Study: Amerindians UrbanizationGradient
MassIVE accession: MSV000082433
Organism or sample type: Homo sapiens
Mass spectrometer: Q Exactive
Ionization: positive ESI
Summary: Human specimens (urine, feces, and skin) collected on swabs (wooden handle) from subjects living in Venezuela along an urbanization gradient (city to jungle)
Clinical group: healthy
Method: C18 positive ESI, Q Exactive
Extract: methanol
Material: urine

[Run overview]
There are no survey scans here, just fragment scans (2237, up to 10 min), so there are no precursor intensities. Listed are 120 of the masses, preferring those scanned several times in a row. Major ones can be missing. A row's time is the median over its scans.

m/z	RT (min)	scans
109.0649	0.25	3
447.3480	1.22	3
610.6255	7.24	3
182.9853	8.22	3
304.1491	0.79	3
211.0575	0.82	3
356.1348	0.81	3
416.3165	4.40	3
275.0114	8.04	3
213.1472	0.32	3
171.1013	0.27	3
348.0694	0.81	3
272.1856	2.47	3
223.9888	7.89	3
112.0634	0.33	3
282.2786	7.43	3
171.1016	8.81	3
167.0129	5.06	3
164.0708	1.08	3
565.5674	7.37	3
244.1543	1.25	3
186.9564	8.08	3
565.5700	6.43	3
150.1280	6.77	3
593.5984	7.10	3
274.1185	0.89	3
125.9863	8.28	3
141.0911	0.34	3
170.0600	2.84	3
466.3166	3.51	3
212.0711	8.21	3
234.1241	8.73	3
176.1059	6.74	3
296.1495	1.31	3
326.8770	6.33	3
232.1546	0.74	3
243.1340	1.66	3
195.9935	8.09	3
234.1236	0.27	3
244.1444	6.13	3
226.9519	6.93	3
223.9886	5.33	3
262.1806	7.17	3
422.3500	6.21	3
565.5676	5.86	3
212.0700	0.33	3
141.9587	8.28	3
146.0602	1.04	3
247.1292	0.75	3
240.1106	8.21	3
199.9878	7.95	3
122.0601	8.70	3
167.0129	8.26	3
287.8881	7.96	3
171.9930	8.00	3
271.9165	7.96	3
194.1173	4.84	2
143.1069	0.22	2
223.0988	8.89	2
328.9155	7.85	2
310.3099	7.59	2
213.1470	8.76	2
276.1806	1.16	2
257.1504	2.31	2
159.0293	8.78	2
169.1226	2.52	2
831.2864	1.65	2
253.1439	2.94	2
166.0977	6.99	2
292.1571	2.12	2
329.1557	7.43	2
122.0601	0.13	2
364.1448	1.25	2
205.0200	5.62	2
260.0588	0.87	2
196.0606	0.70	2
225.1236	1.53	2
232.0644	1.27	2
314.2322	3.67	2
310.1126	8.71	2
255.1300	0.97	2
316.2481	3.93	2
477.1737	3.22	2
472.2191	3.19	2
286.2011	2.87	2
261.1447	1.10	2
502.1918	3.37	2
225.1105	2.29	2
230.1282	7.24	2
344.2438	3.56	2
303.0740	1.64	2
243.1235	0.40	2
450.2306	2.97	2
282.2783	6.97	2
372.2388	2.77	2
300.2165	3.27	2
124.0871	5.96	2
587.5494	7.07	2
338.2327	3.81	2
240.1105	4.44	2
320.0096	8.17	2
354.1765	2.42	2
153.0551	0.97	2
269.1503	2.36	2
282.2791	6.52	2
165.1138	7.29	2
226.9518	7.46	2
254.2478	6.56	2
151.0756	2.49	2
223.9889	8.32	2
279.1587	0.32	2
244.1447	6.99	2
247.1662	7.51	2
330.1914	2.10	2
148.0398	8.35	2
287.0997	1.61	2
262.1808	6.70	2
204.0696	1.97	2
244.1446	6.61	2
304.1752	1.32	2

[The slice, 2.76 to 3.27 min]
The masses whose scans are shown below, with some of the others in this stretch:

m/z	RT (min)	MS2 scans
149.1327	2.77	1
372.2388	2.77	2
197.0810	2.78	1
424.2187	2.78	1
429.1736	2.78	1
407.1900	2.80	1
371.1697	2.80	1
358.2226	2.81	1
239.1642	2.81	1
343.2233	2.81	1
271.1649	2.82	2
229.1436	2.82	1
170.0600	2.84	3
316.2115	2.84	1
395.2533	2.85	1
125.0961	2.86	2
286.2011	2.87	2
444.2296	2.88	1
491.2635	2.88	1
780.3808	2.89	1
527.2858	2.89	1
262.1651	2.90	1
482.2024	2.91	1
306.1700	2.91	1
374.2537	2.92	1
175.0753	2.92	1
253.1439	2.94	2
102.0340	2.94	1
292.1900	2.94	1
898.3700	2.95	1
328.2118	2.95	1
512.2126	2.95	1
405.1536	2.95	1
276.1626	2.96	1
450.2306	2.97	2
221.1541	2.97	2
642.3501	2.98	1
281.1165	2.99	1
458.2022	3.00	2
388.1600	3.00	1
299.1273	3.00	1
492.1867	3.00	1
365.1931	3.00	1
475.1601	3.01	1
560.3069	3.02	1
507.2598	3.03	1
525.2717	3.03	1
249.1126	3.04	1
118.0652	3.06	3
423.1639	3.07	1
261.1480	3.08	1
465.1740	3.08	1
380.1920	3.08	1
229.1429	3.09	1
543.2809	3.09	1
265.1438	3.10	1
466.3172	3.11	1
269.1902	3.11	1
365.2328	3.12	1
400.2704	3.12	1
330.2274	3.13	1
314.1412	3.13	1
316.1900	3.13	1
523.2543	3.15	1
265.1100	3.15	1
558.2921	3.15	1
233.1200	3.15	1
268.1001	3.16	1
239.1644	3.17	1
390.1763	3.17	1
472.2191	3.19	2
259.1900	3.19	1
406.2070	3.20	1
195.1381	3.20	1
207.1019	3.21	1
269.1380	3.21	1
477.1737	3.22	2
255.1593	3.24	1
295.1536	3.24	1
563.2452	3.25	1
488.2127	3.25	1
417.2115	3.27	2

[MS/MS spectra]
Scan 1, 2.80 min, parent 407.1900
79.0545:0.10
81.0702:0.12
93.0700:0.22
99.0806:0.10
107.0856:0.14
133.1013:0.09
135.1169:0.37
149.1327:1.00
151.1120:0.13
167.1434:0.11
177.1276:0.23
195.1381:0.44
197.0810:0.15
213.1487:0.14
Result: Fragments: 195.1381 C12H19O2+, 177.1276 C12H17O+, 149.1327 C11H17+, 135.1169 C10H15+. Likely formula C18H30O10 ([M+H]+, ion C18H31O10+).

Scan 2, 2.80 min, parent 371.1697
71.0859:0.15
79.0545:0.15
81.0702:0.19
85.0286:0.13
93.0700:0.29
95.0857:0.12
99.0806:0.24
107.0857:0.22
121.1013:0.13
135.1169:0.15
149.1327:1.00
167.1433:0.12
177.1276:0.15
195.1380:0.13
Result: Appears at about the same time as scan 1, and together they fit one molecule, C18H30O10, as [M+H]+ there and [M+H-2H2O]+ here. So this ion is probably C18H27O8+.

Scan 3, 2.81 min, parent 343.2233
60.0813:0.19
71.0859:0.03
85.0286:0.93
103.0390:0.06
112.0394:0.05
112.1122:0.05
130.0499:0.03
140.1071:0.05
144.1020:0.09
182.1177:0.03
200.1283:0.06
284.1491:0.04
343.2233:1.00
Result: Fragment formulas: 200.1283 C10H18NO3+, 144.1020 C7H14NO2+, 85.0286 C4H5O2+, 60.0813 C3H10N+. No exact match. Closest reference: CAR 8:1 ([M+H]+ 286.2013), shifted by +57.0215 (+C2H3NO). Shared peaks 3, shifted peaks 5. So [M+H]+ of C17H30N2O5. Treat the relationship as a lead only.

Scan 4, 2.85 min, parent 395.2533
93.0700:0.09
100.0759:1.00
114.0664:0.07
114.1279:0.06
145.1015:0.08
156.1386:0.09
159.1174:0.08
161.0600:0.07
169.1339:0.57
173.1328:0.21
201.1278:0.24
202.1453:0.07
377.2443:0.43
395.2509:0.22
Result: Assigned product ions: 169.1339 C9H17N2O+, 100.0759 C5H10NO+. Best ion formula, uncertain: C21H35N2O5+.

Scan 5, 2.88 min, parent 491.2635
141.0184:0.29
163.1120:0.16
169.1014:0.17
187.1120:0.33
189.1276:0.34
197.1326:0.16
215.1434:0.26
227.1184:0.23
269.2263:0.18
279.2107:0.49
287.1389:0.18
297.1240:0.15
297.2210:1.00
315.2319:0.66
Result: Assigned ions: 315.2319 C21H31O2+, 297.2210 C21H29O+, 279.2107 C21H27+. The ion is C27H39O8+.

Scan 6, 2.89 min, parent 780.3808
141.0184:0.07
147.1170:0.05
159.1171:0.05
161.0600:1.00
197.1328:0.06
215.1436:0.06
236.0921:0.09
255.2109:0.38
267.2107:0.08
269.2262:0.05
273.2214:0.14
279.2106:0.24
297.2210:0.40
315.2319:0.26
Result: Low-mass fragments fit 159.1171 C12H15+, 147.1170 C11H15+.

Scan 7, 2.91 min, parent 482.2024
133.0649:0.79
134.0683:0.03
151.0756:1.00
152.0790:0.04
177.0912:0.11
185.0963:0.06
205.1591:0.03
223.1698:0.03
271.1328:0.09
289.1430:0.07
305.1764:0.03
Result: Assigned ions: 289.1430 C17H21O4+, 271.1328 C17H19O3+, 185.0963 C13H13O+, 177.0912 C11H13O2+, 151.0756 C9H11O2+, 133.0649 C9H9O+. Likely formula C23H28O10 ([M+NH4]+, ion C23H32NO10+).

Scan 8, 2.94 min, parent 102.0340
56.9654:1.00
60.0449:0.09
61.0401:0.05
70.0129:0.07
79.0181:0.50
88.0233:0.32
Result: No annotation.

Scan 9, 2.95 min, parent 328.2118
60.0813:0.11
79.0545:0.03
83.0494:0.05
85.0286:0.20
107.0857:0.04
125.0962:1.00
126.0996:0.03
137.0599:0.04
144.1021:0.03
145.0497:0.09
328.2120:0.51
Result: Fragments: 125.0962 C8H13O+, 85.0286 C4H5O2+. Best ion formula, uncertain: C17H30NO5+.

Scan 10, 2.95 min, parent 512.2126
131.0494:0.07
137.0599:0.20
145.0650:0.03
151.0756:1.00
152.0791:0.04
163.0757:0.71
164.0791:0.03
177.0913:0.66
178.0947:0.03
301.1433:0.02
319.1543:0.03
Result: Fragments: 177.0913 C11H13O2+, 163.0757 C10H11O2+, 151.0756 C9H11O2+. Likely formula C24H30O11 ([M+NH4]+, ion C24H34NO11+).

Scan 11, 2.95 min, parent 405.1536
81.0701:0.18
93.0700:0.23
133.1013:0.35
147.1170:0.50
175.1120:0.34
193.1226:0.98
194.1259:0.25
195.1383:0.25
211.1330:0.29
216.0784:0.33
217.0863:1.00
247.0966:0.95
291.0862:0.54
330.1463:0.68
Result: Tentative formulas, best first: C21H25O8+ 0.75. Top candidate: [M+H]+ of C21H24O8. Assuming C21H25O8+: assigned ions: 291.0862 C15H15O6+, 247.0966 C14H15O4+, 217.0863 C13H13O3+, 193.1226 C12H17O2+, 147.1170 C11H15+, 133.1013 C10H13+.

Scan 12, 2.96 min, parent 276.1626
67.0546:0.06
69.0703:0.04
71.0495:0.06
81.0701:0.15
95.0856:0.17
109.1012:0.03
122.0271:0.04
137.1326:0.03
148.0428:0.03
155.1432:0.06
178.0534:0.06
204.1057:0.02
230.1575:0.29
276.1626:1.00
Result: Assigned ions: 230.1575 C12H24NOS+, 95.0856 C7H11+. Formula only (level 4): C13H25NO3S, [M+H]+.

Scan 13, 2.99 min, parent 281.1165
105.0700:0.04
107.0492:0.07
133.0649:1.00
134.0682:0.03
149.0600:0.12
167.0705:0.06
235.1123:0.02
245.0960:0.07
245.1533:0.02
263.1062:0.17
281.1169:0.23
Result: Peaks explained: 263.1062 C18H15O2+, 245.0960 C18H13O+, 167.0705 C9H11O3+, 149.0600 C9H9O2+, 133.0649 C9H9O+, 107.0492 C7H7O+. The ion is C18H17O3+.

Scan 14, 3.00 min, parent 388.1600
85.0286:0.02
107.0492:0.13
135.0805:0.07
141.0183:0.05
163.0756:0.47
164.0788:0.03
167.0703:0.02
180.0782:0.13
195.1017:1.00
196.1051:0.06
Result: Fragments: 195.1017 C11H15O3+, 163.0756 C10H11O2+, 141.0183 C6H5O4+, 135.0805 C9H11O+, 107.0492 C7H7O+. Likely formula C17H22O9 ([M+NH4]+, ion C17H26NO9+).
Ranked candidates for C17H22O9 [M+NH4]+:
- C=CCc1cc(OC)c(OC2OC(C(=O)O)C(O)C(O)C2O)c(OC)c1 (in silico): 16%
- C=CCc1cc(OC)c(OC)c(OC2OC(C(=O)O)C(O)C(O)C2O)c1 (in silico): 4%
- not listed: 80%

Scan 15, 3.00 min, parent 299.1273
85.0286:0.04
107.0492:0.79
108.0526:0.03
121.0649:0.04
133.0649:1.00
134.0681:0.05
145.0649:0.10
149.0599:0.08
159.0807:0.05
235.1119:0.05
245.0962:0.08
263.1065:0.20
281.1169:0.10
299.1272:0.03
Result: Peaks explained: 133.0649 C9H9O+, 107.0492 C7H7O+. Level 2: Enterolactone | C18H18O4 | [M+H]+ | O=C1OCC(Cc2cccc(O)c2)C1Cc1cccc(O)c1

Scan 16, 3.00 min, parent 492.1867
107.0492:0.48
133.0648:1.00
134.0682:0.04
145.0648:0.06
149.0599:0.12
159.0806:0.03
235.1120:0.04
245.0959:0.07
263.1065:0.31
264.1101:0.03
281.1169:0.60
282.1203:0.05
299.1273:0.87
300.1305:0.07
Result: Peaks explained: 299.1273 C18H19O4+, 281.1169 C18H17O3+, 263.1065 C18H15O2+, 149.0599 C9H9O2+, 133.0648 C9H9O+, 107.0492 C7H7O+. Tentatively Enterolactone 3''-glucuronide, O=C1OCC(Cc2cccc(OC3OC(C(=O)O)C(O)C(O)C3O)c2)C1Cc1cccc(O)c1 or a related isomer (C24H26O10, [M+NH4]+).
Ranked candidates for C24H26O10 [M+NH4]+:
- Enterolactone 3''-glucuronide, O=C1OCC(Cc2cccc(OC3OC(C(=O)O)C(O)C(O)C3O)c2)C1Cc1cccc(O)c1: 26%
- Enterolactone 3'-glucuronide, O=C1OCC(Cc2cccc(O)c2)C1Cc1cccc(OC2OC(C(=O)O)C(O)C(O)C2O)c1: 24%
- not listed: 50%

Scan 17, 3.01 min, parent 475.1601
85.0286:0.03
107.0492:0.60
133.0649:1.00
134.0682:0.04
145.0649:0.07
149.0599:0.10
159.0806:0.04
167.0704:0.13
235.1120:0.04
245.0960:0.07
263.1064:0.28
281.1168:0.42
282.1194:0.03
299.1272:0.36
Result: Elutes with scan 16, and the two masses fit one molecule, C24H26O10, as [M+NH4]+ there and [M+H]+ here. That would make the ion C24H27O10+.
Ranked candidates for C24H26O10 [M+H]+:
- Enterolactone 3''-glucuronide, O=C1OCC(Cc2cccc(OC3OC(C(=O)O)C(O)C(O)C3O)c2)C1Cc1cccc(O)c1: 36%
- Enterolactone 3'-glucuronide, O=C1OCC(Cc2cccc(O)c2)C1Cc1cccc(OC2OC(C(=O)O)C(O)C(O)C2O)c1: 32%
- not listed: 32%

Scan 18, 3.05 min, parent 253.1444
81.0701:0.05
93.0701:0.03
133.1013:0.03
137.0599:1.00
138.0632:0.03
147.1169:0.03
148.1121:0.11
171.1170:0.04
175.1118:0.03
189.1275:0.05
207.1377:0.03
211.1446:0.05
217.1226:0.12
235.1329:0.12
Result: Mass differences fit H2O to 235.1329, 2 H2O to 217.1226. Assigned ions: 235.1329 C14H19O3+, 217.1226 C14H17O2+, 189.1275 C13H17O+, 171.1170 C13H15+, 137.0599 C8H9O2+, 81.0701 C6H9+. Likely formula C14H20O4 ([M+H]+, ion C14H21O4+).

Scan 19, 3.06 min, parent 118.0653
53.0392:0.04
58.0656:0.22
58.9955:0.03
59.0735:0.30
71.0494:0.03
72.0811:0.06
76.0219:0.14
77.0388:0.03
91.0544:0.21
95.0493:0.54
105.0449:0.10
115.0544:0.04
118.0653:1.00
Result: Mass differences fit HCN to 91.0544. Fragments: 91.0544 C7H7+, 77.0388 C6H5+, 53.0392 C4H5+. The ion is C8H8N+.

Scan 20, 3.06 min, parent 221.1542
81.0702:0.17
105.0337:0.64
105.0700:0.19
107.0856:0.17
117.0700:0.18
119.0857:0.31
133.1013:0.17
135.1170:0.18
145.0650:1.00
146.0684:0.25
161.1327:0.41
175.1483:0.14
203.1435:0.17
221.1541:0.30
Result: Mass differences fit H2O to 203.1435, CH2O2 to 175.1483, C2H4O2 to 161.1327. Assigned ions: 161.1327 C12H17+, 105.0337 C7H5O+. The ion is C14H21O2+.

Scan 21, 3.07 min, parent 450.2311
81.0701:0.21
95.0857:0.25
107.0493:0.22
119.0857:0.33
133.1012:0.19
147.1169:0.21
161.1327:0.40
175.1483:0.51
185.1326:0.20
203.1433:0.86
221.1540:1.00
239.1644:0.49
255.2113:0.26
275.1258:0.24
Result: Low-mass fragments fit 161.1327 C12H17+, 147.1169 C11H15+, 119.0857 C9H11+, 95.0857 C7H11+, 81.0701 C6H9+. Tentative formulas, best first: C24H36NO5S+ 0.42; C20H36NO10+ 0.10.

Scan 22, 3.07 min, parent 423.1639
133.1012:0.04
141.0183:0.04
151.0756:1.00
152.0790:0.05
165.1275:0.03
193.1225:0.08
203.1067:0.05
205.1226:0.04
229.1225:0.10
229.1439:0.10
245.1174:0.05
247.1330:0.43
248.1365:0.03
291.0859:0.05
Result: Peaks explained: 247.1330 C15H19O3+, 229.1225 C15H17O2+, 151.0756 C9H11O2+. The ion is C21H27O9+.

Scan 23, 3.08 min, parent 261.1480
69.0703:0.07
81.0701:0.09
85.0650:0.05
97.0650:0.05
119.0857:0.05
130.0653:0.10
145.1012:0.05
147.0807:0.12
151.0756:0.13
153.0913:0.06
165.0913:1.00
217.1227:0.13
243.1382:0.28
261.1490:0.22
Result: Peaks explained: 243.1382 C16H19O2+, 165.0913 C10H13O2+. The ion is C16H21O3+. Class: Benzopyrans.

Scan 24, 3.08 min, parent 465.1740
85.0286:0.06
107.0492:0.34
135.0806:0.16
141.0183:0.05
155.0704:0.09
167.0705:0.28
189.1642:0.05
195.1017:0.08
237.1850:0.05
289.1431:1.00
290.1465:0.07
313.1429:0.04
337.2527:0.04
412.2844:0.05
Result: Peaks explained: 289.1431 C17H21O4+, 107.0492 C7H7O+. Likely formula C23H28O10 ([M+H]+, ion C23H29O10+).

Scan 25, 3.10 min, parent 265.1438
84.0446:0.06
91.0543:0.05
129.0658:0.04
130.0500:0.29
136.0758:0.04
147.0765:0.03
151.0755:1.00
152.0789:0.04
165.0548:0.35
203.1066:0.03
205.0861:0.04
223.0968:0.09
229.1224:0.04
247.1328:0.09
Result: Assigned ions: 247.1328 C15H19O3+, 229.1224 C15H17O2+, 203.1066 C13H15O2+, 151.0755 C9H11O2+. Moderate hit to Gamma-CEHC, Cc1c(O)cc2c(c1C)OC(C)(CCC(=O)O)CC2; C15H20O4 as [M+H]+. The formula is firmer than the structure.

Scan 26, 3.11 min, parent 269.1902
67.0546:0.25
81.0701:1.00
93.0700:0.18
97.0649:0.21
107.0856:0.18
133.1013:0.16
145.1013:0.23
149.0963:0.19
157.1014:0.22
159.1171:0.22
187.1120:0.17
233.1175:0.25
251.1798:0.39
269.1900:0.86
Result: Fragments: 251.1798 C19H23+, 81.0701 C6H9+. The ion is C19H25O+. May be an in-source fragment.

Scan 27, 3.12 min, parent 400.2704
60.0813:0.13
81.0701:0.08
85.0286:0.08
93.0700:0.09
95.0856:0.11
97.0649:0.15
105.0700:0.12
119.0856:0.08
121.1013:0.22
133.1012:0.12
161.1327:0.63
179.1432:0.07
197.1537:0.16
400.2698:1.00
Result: Fragments: 197.1537 C12H21O2+, 161.1327 C12H17+, 133.1012 C10H13+, 121.1013 C9H13+, 97.0649 C6H9O+, 60.0813 C3H10N+. Tentatively the lipid CAR 14:2;O2 (C21H37NO6, [M+H]+).

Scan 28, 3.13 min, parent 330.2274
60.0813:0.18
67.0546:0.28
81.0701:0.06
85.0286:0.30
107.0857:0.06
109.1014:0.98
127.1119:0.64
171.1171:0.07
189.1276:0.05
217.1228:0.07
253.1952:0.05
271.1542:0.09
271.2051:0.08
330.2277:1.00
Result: Assigned product ions: 127.1119 C8H15O+, 109.1014 C8H13+, 85.0286 C4H5O2+, 67.0546 C5H7+. Likely formula C17H31NO5 ([M+H]+, ion C17H32NO5+).

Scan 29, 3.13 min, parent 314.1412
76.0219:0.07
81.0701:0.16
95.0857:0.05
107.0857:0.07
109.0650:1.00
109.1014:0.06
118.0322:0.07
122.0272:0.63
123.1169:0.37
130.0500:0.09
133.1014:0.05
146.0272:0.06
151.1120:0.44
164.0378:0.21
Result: Fragments: 164.0378 C5H10NO3S+, 151.1120 C10H15O+, 123.1169 C9H15+, 122.0272 C3H8NO2S+, 109.0650 C7H9O+, 81.0701 C6H9+. Likely formula C15H23NO4S ([M+H]+, ion C15H24NO4S+).

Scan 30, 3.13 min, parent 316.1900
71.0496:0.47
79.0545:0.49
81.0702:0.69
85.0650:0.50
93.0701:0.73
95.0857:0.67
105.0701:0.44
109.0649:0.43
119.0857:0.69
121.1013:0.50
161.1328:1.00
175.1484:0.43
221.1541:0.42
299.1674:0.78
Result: Peaks explained: 161.1328 C12H17+, 119.0857 C9H11+, 93.0701 C7H9+, 81.0702 C6H9+. Best ion formula, uncertain: C19H26NO3+.

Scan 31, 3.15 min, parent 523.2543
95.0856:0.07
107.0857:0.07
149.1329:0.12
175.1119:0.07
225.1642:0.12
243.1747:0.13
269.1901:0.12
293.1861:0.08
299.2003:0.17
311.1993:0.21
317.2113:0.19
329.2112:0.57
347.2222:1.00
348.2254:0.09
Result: Likely formula C27H38O10 ([M+H]+, ion C27H39O10+). Class: Steroids and steroid derivatives.

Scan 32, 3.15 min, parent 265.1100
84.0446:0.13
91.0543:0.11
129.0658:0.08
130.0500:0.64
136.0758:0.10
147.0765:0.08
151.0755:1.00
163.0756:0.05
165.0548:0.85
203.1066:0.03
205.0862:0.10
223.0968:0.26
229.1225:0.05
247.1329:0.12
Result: The ion is C11H21O5S+. Another ion of the same compound would help confirm this.

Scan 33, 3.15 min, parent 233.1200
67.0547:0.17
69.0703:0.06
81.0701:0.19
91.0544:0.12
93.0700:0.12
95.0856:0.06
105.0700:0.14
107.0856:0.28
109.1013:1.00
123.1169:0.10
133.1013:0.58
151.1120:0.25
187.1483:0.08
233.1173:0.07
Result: Best ion formula, uncertain: C11H21O3S+. This spectrum alone may not be enough to confirm it.

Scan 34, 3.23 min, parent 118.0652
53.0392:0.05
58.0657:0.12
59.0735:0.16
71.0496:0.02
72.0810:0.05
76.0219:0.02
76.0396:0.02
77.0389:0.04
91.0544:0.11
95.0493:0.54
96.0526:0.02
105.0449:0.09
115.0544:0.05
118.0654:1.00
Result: Mass differences fit HCN to 91.0544. Peaks explained: 91.0544 C7H7+, 77.0389 C6H5+, 53.0392 C4H5+. The ion is C8H8N+.

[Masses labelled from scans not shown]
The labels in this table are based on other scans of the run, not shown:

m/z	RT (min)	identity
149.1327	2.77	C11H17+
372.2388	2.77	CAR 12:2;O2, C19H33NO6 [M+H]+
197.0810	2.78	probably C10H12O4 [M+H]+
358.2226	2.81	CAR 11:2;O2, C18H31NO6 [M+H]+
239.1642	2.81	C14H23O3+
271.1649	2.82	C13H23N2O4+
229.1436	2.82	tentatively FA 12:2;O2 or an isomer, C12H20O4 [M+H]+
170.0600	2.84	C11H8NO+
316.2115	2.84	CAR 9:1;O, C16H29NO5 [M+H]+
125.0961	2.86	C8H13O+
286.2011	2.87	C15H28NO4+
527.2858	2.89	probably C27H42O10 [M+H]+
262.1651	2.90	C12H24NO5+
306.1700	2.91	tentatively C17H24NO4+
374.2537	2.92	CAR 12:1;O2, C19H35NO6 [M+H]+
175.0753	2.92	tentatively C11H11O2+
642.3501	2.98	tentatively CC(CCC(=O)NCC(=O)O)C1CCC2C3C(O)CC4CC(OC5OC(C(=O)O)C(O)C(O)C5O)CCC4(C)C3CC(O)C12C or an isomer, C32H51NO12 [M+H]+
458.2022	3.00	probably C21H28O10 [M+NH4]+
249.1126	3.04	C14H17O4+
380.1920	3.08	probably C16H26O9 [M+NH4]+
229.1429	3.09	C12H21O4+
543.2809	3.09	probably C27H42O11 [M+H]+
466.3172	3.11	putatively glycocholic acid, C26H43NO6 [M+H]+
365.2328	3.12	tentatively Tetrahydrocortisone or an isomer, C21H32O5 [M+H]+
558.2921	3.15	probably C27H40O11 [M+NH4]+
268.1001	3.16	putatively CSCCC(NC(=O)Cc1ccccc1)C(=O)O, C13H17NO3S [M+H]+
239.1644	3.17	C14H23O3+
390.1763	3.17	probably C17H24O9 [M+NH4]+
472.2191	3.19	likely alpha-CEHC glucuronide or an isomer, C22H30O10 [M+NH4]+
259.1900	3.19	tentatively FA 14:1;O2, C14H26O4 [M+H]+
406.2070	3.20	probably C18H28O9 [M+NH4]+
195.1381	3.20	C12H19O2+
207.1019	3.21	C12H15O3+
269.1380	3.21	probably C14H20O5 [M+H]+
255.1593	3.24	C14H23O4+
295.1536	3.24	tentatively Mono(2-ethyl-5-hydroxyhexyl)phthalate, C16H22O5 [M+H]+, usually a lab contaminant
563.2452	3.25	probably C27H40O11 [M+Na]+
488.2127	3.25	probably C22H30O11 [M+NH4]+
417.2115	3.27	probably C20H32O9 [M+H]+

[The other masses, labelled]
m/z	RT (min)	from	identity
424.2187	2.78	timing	probably [M+NH4]+ of the molecule that gives 407.1900 (C18H30O10)
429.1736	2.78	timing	probably [M+Na]+ of the molecule that gives 407.1900 (C18H30O10)
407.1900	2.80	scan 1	probably C18H30O10 [M+H]+
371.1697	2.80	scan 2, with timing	probably [M+H-2H2O]+ of the molecule that gives 407.1900 (C18H30O10)
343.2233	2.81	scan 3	probably C17H30N2O5 [M+H]+
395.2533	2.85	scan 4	tentatively C21H35N2O5+
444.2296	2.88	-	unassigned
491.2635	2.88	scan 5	C27H39O8+
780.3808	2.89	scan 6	unassigned
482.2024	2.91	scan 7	probably C23H28O10 [M+NH4]+
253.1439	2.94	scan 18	probably C14H20O4 [M+H]+
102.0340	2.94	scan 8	unassigned
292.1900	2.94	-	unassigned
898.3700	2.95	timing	probably [2M+NH4]+ of the molecule that gives 458.2022 (C21H28O10)
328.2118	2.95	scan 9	tentatively C17H30NO5+
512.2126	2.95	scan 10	probably C24H30O11 [M+NH4]+
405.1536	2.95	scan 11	unassigned
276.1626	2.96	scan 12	probably C13H25NO3S [M+H]+
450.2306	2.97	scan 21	unassigned
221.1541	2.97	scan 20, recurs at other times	C14H21O2+ (perhaps background, or a peak's tail)
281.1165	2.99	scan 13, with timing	probably [M+H-H2O]+ of the molecule that gives 299.1273 (putatively Enterolactone)
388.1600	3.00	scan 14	probably C17H22O9 [M+NH4]+
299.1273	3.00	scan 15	putatively Enterolactone, C18H18O4 [M+H]+
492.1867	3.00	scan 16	tentatively Enterolactone 3''-glucuronide or an isomer, C24H26O10 [M+NH4]+
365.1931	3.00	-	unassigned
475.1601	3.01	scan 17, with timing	probably [M+H]+ of the molecule that gives 492.1867 (tentatively Enterolactone 3''-glucuronide or an isomer)
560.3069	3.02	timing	probably [M+NH4]+ of the molecule that gives 543.2809 (C27H42O11)
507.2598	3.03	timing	probably [M+H-2H2O]+ of the molecule that gives 543.2809 (C27H42O11)
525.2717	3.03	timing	probably [M+H-H2O]+ of the molecule that gives 543.2809 (C27H42O11)
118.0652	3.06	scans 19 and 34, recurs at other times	probably C8H8N+ (perhaps background, or a peak's tail)
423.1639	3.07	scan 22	C21H27O9+
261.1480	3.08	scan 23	C16H21O3+
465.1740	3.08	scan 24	probably C23H28O10 [M+H]+
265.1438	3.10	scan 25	tentatively Gamma-CEHC or an isomer, C15H20O4 [M+H]+
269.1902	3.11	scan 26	C19H25O+
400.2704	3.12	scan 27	tentatively CAR 14:2;O2, C21H37NO6 [M+H]+
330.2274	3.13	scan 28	probably C17H31NO5 [M+H]+
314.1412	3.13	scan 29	probably C15H23NO4S [M+H]+
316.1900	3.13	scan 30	tentatively C19H26NO3+
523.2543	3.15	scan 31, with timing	probably [M+H-H2O]+ of the molecule that gives 558.2921 (C27H40O11)
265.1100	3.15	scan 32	probably C11H21O5S+
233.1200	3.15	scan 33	tentatively C11H21O3S+
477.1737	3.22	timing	probably [M+Na]+ of the molecule that gives 472.2191 (likely alpha-CEHC glucuronide or an isomer)

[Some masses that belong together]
- At 2.80 min, 4 masses probably come from one molecule, C18H30O10: 407.1900 [M+H]+, 429.1736 [M+Na]+, 424.2187 [M+NH4]+ and 371.1697 [M+H-2H2O]+.
- At 3.00 min, 2 masses probably come from one molecule, C21H28O10: 458.2022 [M+NH4]+ and 898.3700 [2M+NH4]+.
- At 3.00 min, 2 masses probably come from one molecule, putatively Enterolactone (C18H18O4): 299.1273 [M+H]+ and 281.1165 [M+H-H2O]+.
- At 3.00 min, 2 masses probably come from one molecule, tentatively Enterolactone 3''-glucuronide or an isomer (C24H26O10): 492.1867 [M+NH4]+ and 475.1601 [M+H]+.
- At 3.09 min, 4 masses probably come from one molecule, C27H42O11: 543.2809 [M+H]+, 560.3069 [M+NH4]+, 525.2717 [M+H-H2O]+ and 507.2598 [M+H-2H2O]+.
- At 3.15 min, 2 masses probably come from one molecule, C27H40O11: 558.2921 [M+NH4]+ and 523.2543 [M+H-H2O]+.
- At 3.19 min, 2 masses probably come from one molecule, likely alpha-CEHC glucuronide or an isomer (C22H30O10): 472.2191 [M+NH4]+ and 477.1737 [M+Na]+.